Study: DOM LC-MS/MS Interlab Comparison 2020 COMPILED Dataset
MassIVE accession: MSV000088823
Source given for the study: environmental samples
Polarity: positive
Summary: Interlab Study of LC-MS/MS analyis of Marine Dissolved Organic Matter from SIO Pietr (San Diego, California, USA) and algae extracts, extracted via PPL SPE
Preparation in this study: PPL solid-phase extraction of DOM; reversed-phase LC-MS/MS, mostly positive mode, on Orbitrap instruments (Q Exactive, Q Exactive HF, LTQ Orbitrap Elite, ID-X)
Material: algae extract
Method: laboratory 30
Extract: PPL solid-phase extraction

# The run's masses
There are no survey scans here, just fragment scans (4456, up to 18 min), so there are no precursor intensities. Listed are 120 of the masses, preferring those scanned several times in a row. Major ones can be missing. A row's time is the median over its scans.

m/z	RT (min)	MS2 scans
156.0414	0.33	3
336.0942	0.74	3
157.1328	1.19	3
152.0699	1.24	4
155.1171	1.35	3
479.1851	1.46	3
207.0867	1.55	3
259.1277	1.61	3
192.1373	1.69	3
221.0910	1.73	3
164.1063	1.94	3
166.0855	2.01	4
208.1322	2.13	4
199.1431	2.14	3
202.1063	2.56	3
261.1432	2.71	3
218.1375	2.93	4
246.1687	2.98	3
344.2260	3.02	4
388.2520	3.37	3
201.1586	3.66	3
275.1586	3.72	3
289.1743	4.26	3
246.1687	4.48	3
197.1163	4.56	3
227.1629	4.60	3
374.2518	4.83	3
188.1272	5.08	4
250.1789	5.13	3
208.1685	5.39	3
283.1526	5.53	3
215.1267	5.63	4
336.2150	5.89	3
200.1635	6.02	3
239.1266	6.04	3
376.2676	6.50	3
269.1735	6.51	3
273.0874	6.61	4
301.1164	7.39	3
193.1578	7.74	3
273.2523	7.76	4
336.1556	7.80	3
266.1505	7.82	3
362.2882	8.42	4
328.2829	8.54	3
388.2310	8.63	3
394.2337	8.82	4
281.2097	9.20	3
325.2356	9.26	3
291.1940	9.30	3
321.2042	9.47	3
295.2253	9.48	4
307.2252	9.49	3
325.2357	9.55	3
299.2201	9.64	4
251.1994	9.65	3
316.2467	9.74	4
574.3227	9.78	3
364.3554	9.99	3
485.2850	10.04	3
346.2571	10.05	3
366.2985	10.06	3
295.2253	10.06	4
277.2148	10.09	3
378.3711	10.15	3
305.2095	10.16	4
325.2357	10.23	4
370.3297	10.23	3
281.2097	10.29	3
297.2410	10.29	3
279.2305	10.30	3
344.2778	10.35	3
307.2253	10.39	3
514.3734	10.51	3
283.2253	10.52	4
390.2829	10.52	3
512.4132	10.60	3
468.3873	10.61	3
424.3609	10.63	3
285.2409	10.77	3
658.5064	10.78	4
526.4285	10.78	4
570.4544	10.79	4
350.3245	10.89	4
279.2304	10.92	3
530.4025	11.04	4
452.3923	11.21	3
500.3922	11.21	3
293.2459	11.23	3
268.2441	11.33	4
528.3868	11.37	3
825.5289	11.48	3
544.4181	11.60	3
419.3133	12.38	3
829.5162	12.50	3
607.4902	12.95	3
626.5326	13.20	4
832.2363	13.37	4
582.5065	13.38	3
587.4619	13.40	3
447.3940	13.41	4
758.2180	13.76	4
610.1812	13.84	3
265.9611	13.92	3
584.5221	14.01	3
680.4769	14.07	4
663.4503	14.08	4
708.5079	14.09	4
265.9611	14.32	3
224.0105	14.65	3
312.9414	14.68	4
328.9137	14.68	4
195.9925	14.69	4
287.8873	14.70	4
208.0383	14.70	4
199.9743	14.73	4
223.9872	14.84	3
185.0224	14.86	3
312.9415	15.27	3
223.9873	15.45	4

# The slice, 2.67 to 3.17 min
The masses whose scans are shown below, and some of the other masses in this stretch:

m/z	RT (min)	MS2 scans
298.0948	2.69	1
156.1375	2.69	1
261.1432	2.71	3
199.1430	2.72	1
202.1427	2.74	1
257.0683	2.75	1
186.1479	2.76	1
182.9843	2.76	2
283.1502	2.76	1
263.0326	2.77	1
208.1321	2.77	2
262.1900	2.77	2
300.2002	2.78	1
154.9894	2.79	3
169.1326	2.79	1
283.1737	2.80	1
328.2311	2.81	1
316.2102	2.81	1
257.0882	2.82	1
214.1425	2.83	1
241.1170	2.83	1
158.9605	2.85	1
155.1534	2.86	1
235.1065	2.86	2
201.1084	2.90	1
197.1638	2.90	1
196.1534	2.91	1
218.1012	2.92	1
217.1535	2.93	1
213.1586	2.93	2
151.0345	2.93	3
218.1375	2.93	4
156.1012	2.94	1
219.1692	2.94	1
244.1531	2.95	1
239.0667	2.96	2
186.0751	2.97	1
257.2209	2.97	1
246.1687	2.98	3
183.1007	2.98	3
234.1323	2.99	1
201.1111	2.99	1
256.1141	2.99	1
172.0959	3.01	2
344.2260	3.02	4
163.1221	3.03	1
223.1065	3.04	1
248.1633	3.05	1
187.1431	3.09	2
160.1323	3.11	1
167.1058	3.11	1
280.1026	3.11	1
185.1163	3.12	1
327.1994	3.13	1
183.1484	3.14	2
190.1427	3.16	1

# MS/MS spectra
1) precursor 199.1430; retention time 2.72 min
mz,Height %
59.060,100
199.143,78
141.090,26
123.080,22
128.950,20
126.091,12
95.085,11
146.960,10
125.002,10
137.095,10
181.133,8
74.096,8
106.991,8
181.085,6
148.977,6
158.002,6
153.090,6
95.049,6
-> Tentative composition C10H19N2O2+.
Peak formulas, by exact mass:
- 199.143 C10H19N2O2+ (precursor)
- 181.133 C10H17N2O+ (H2O lost)
- 153.090 C9H13O2+ (CH6N2 lost)
- 141.090 C8H13O2+ (C2H6N2 lost)
- 137.095 C9H13O+ (CH6N2O lost)
- 126.091 C7H12NO+ (C3H7NO lost)
- 123.080 C8H11O+ (C2H8N2O lost)
- 95.085 C7H11+ (C3H8N2O2 lost)
- 95.049 C6H7O+ (C4H12N2O lost)
- 74.096 C4H12N+ (C6H7NO2 lost)
- 59.060 C2H7N2+ (C8H12O2 lost)

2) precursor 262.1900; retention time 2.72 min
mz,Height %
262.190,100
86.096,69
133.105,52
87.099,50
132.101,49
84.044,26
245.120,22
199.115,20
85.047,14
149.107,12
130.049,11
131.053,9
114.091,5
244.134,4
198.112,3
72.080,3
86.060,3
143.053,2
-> Small ions: 149.107 C9H13N2+, 114.091 C6H12NO+, 86.096 C5H12N+, 84.044 C4H6NO+. Commonly read as 86.096 (leucine or isoleucine immonium), 84.044 (glutamate or glutamine fragment), though other structures fit.

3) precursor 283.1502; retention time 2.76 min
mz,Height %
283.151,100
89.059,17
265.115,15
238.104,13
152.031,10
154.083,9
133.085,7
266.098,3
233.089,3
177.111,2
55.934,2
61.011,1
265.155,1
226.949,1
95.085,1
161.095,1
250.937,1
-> Small ions: 133.085 C6H13O3+, 89.059 C4H9O2+. Commonly read as 133.085 (polyethylene glycol unit), 89.059 (polyethylene glycol unit), though other structures fit.

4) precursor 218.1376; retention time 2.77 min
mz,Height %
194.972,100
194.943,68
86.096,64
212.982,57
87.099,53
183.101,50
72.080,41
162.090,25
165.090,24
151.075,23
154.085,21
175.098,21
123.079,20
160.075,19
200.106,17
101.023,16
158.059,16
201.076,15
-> Tentative composition C10H20NO4+.

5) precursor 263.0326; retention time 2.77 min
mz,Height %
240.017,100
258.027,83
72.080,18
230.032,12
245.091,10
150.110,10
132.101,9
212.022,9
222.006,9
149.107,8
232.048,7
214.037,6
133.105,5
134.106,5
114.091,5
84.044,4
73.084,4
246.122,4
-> Small ions: 72.080 C4H10N+.

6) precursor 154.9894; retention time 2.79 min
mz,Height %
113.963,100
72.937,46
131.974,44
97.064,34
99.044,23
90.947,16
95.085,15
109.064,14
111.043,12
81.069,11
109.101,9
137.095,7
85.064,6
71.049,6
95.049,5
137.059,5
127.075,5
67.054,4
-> Reads as iron adduct ion (FeC4H7N2O+).

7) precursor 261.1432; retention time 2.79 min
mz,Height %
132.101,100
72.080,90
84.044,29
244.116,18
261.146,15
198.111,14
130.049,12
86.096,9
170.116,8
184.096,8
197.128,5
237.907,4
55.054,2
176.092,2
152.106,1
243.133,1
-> [M+H]+ of C11H20N2O5; a weak lead is gamma-Glutamylleucine, CC(C)CC(NC(=O)CCC(N)C(=O)O)C(=O)O or something close to it. Class: Carboxylic acids and derivatives.
Peak formulas, by exact mass:
- 261.146 C11H21N2O5+ (precursor)
- 244.116 C11H18NO5+ (NH3 lost)
- 198.111 C10H16NO3+ (CH5NO2 lost)
- 197.128 C10H17N2O2+ (CH2O2 + H2O lost)
- 184.096 C9H14NO3+ (C2H7NO2 lost)
- 170.116 C9H16NO2+ (C2H5NO3 lost)
- 132.101 C6H14NO2+ (C5H7NO3 lost)
- 130.049 C5H8NO3+ (C6H13NO2 lost)
- 86.096 C5H12N+ (C6H9NO5 lost)
- 84.044 C4H6NO+ (C7H15NO4 lost)
- 72.080 C4H10N+ (C7H11NO5 lost)

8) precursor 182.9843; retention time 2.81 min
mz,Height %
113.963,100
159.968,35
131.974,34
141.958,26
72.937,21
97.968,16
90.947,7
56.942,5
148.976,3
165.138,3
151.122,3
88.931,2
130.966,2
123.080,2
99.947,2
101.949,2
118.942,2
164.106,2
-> Reads as inorganic or metal-containing ion.

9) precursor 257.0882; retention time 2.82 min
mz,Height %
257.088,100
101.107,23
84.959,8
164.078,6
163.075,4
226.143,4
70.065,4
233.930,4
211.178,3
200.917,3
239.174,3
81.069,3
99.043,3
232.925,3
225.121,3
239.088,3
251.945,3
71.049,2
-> The ion is C12H14N2NaO3+. Another ion of the same compound would help confirm this.

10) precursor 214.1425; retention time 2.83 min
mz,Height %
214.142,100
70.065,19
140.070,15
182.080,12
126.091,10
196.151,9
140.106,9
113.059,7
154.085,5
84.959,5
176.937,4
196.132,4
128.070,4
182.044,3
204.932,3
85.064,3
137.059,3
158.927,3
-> C11H20NO3+; most likely C11H19NO3 as [M+H]+. No structure assigned.
Peak formulas, by exact mass:
- 214.142 C11H20NO3+ (precursor)
- 196.132 C11H18NO2+ (H2O lost)
- 154.085 C8H12NO2+ (C3H8O lost)
- 140.106 C8H14NO+ (C3H6O2 lost)
- 140.070 C7H10NO2+ (C4H10O lost)
- 137.059 C8H9O2+
- 128.070 C6H10NO2+ (C5H10O lost)
- 126.091 C7H12NO+ (C4H8O2 lost)
- 113.059 C6H9O2+ (C5H11NO lost)
- 85.064 C5H9O+ (C6H11NO2 lost)
- 70.065 C4H8N+ (C7H12O3 lost)

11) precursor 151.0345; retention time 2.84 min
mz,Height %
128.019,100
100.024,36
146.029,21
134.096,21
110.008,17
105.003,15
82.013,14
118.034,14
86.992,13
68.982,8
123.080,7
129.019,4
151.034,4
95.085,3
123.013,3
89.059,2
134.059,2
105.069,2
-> Reads as magnesium adduct ion (MgC5H7N2O2+).

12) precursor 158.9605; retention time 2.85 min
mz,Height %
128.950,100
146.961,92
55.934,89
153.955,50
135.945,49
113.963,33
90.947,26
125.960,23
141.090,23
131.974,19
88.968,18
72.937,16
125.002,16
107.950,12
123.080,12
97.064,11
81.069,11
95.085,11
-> Reads as inorganic or metal-containing ion.

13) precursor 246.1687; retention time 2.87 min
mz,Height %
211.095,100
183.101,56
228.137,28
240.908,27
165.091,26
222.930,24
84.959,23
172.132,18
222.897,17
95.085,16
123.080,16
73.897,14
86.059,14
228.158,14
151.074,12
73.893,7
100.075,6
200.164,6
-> The ion is C12H24NO4+.

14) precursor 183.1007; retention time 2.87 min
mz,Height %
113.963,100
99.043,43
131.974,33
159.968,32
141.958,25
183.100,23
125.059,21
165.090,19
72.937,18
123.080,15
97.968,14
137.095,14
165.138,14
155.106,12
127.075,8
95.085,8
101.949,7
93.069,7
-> Tentative composition C10H15O3+. May be an in-source fragment. Much of the strong signal is not assigned to this ion.

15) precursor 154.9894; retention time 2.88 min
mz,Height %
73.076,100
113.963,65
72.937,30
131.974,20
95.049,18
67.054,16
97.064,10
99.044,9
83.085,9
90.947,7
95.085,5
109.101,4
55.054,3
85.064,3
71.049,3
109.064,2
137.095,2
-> Reads as inorganic or metal-containing ion.

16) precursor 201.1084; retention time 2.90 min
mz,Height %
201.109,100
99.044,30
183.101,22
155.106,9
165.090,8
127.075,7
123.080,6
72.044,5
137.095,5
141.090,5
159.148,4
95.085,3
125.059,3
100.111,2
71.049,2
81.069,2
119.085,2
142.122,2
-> Tentative composition C8H18NaO4+. Another ion of the same compound would help confirm this.

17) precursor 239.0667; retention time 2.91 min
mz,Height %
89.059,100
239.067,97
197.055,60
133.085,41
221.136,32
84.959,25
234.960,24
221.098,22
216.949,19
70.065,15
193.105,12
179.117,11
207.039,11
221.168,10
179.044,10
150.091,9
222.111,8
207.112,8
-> Small ions: 133.085 C6H13O3+, 89.059 C4H9O2+, 70.065 C4H8N+. Commonly read as 133.085 (polyethylene glycol unit), 89.059 (polyethylene glycol unit), 70.065 (proline immonium), though other structures fit.

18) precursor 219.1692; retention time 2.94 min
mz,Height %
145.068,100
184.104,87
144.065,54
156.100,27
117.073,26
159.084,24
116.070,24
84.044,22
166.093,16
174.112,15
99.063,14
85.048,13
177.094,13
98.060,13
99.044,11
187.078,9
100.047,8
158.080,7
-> Tentative composition C10H23N2O3+. Another ion of the same compound would help confirm this. Much of the strong signal is not assigned to this ion.

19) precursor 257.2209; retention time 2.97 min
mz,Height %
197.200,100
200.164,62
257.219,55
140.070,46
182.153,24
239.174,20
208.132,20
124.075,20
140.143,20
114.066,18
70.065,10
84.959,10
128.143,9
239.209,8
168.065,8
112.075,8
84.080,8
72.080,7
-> Candidate ion formulas, none certain: C14H29N2O2+, score 0.85. Under C14H29N2O2+: fragments: 200.164 C11H22NO2+, 197.200 C12H25N2+, 182.153 C11H20NO+, 140.143 C9H18N+, 140.070 C7H10NO2+, 128.143 C8H18N+, 124.075 C7H10NO+, 112.075 C6H10NO+, 84.080 C5H10N+, 72.080 C4H10N+, 70.065 C4H8N+. Neutral losses: C2H4O2 to 197.200.

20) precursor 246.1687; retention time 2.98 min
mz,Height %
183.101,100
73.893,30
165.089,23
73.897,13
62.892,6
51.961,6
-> Tentative composition C12H24NO4+.
Peak formulas, by exact mass:
- 183.101 C10H15O3+
- 165.089 C10H13O2+
Structure candidates for C12H20O4 [M+NH4]+, most likely first:
- ethyl 3-acetyl-6-methyl-4-oxoheptanoate, CCOC(=O)CC(C(C)=O)C(=O)CC(C)C (5%)
- CCOC(=O)CCCC1COC2OCCC12 (5%)
- something else (90%)

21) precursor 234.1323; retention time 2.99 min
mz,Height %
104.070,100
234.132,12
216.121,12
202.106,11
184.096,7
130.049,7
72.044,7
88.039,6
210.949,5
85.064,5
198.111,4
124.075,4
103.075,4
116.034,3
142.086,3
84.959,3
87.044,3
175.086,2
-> [M+H]+ of C10H19NO5; best candidate, uncertain: Methyl pantothenate, COC(=O)CCNC(=O)C(O)C(C)(C)CO. Class: Carboxylic acids and derivatives.
Peak formulas, by exact mass:
- 234.132 C10H20NO5+ (precursor)
- 216.121 C10H18NO4+ (H2O lost)
- 202.106 C9H16NO4+ (CH4O lost)
- 198.111 C10H16NO3+ (2 H2O lost)
- 184.096 C9H14NO3+
- 130.049 C5H8NO3+ (C5H12O2 lost)
- 124.075 C7H10NO+
- 104.070 C4H10NO2+ (C6H10O3 lost)
- 88.039 C3H6NO2+ (C7H14O3 lost)
- 85.064 C5H9O+ (C5H11NO4 lost)
- 72.044 C3H6NO+ (C7H14O4 lost)
Structure candidates for C10H19NO5 [M+H]+, most likely first:
- Methyl pantothenate, COC(=O)CCNC(=O)C(O)C(C)(C)CO (52%)
- something else (48%)

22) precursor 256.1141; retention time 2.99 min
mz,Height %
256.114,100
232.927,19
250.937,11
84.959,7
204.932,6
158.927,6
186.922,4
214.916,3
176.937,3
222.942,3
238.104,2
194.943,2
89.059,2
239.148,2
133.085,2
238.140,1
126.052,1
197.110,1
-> Appears at about the same time as scan 21, and together they fit one molecule, C10H19NO5, as [M+H]+ there and [M+Na]+ here. So this ion is probably C10H19NNaO5+.

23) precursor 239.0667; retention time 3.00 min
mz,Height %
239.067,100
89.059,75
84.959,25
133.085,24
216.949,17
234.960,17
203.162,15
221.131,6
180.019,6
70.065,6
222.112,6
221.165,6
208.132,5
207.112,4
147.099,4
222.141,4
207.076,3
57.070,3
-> C10H16KO4+; most likely C10H16O4 as [M+K]+. No structure assigned. Another ion of the same compound would help confirm this.
Peak formulas, by exact mass:
- 239.067 C10H16KO4+ (precursor)
- 133.085 C6H13O3+ (C4H3KO lost)
- 89.059 C4H9O2+ (C6H7KO2 lost)
- 57.070 C4H9+ (C6H7KO4 lost)

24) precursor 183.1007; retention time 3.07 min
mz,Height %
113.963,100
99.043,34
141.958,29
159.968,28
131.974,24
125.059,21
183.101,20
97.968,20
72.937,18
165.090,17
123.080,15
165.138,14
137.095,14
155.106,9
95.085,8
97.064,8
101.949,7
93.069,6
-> The ion is C10H15O3+. May be an in-source fragment. Much of the strong signal is not assigned to this ion.

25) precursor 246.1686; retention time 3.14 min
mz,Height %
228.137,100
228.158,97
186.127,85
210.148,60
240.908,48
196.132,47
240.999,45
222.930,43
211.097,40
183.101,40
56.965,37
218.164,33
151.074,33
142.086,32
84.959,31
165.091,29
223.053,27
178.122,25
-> The ion is C12H24NO4+. This scan alone may not settle the call.

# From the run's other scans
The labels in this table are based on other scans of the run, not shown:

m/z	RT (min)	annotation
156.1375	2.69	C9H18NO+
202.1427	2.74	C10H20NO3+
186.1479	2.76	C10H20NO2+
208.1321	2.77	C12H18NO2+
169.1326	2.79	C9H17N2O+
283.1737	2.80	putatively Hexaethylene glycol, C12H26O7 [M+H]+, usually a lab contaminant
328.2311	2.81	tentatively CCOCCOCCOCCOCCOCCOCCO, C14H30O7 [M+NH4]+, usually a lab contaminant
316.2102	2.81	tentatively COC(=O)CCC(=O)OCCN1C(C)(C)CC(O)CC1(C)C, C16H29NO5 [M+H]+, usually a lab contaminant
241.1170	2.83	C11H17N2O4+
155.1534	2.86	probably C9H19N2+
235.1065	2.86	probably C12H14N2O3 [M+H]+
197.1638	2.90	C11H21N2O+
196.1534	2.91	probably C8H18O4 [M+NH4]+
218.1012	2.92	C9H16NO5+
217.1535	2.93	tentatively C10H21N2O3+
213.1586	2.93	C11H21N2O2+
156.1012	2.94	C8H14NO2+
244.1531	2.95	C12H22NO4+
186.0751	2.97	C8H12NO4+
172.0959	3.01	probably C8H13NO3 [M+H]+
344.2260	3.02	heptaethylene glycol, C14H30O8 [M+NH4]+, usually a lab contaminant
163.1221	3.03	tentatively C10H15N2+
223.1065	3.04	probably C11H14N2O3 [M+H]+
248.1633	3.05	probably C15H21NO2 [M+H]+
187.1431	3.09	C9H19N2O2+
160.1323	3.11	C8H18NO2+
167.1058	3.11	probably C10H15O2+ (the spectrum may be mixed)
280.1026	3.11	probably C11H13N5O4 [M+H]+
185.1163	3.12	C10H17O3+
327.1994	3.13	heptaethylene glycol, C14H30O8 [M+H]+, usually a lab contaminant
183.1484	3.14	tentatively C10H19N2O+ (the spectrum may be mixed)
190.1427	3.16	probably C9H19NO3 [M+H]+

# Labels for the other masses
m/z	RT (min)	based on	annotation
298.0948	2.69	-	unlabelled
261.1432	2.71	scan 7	tentatively gamma-Glutamylleucine or an isomer, C11H20N2O5 [M+H]+
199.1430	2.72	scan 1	tentatively C10H19N2O2+
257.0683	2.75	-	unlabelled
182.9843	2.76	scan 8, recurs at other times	probably an inorganic or metal-containing ion (perhaps background, or a peak's tail)
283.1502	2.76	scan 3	unlabelled
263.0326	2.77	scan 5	unlabelled
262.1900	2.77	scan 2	unlabelled
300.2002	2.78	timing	probably [M+NH4]+ of the molecule that gives 283.1737 (putatively Hexaethylene glycol), usually a lab contaminant
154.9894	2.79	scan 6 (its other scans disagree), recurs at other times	probably an iron adduct ion (perhaps background, or a peak's tail)
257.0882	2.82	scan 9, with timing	probably [M+Na]+ of the molecule that gives 235.1065 (C12H14N2O3)
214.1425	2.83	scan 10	probably C11H19NO3 [M+H]+
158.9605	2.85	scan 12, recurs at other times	probably an inorganic or metal-containing ion (perhaps background, or a peak's tail)
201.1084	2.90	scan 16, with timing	probably [M+Na]+ of the molecule that gives 196.1534 (C8H18O4)
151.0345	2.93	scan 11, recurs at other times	probably a magnesium adduct ion (perhaps background, or a peak's tail)
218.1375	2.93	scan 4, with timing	probably [M+NH4]+ of the molecule that gives 239.0667 (C10H16O4)
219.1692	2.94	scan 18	tentatively C10H23N2O3+ (the spectrum may be mixed)
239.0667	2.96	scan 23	probably C10H16O4 [M+K]+
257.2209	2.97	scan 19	unlabelled
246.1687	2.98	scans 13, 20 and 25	probably C12H24NO4+
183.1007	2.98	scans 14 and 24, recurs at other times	tentatively C10H15O3+ (the spectrum may be mixed) (perhaps background, or a peak's tail)
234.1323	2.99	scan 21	tentatively Methyl pantothenate, C10H19NO5 [M+H]+
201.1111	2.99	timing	probably [M+H]+ of the molecule that gives 239.0667 (C10H16O4)
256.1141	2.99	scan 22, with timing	probably [M+Na]+ of the molecule that gives 234.1323 (tentatively Methyl pantothenate)

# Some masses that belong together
- At 2.80 min, 2 masses probably come from one molecule, putatively Hexaethylene glycol (C12H26O7), usually a lab contaminant: 283.1737 [M+H]+ and 300.2002 [M+NH4]+.
- At 2.86 min, 2 masses probably come from one molecule, C12H14N2O3: 235.1065 [M+H]+ and 257.0882 [M+Na]+.
- At 2.91 min, 2 masses probably come from one molecule, C8H18O4: 196.1534 [M+NH4]+ and 201.1084 [M+Na]+.
- At 2.96 min, 3 masses probably come from one molecule, C10H16O4: 239.0667 [M+K]+, 201.1111 [M+H]+ and 218.1375 [M+NH4]+.
- At 2.99 min, 2 masses probably come from one molecule, tentatively Methyl pantothenate (C10H19NO5): 234.1323 [M+H]+ and 256.1141 [M+Na]+.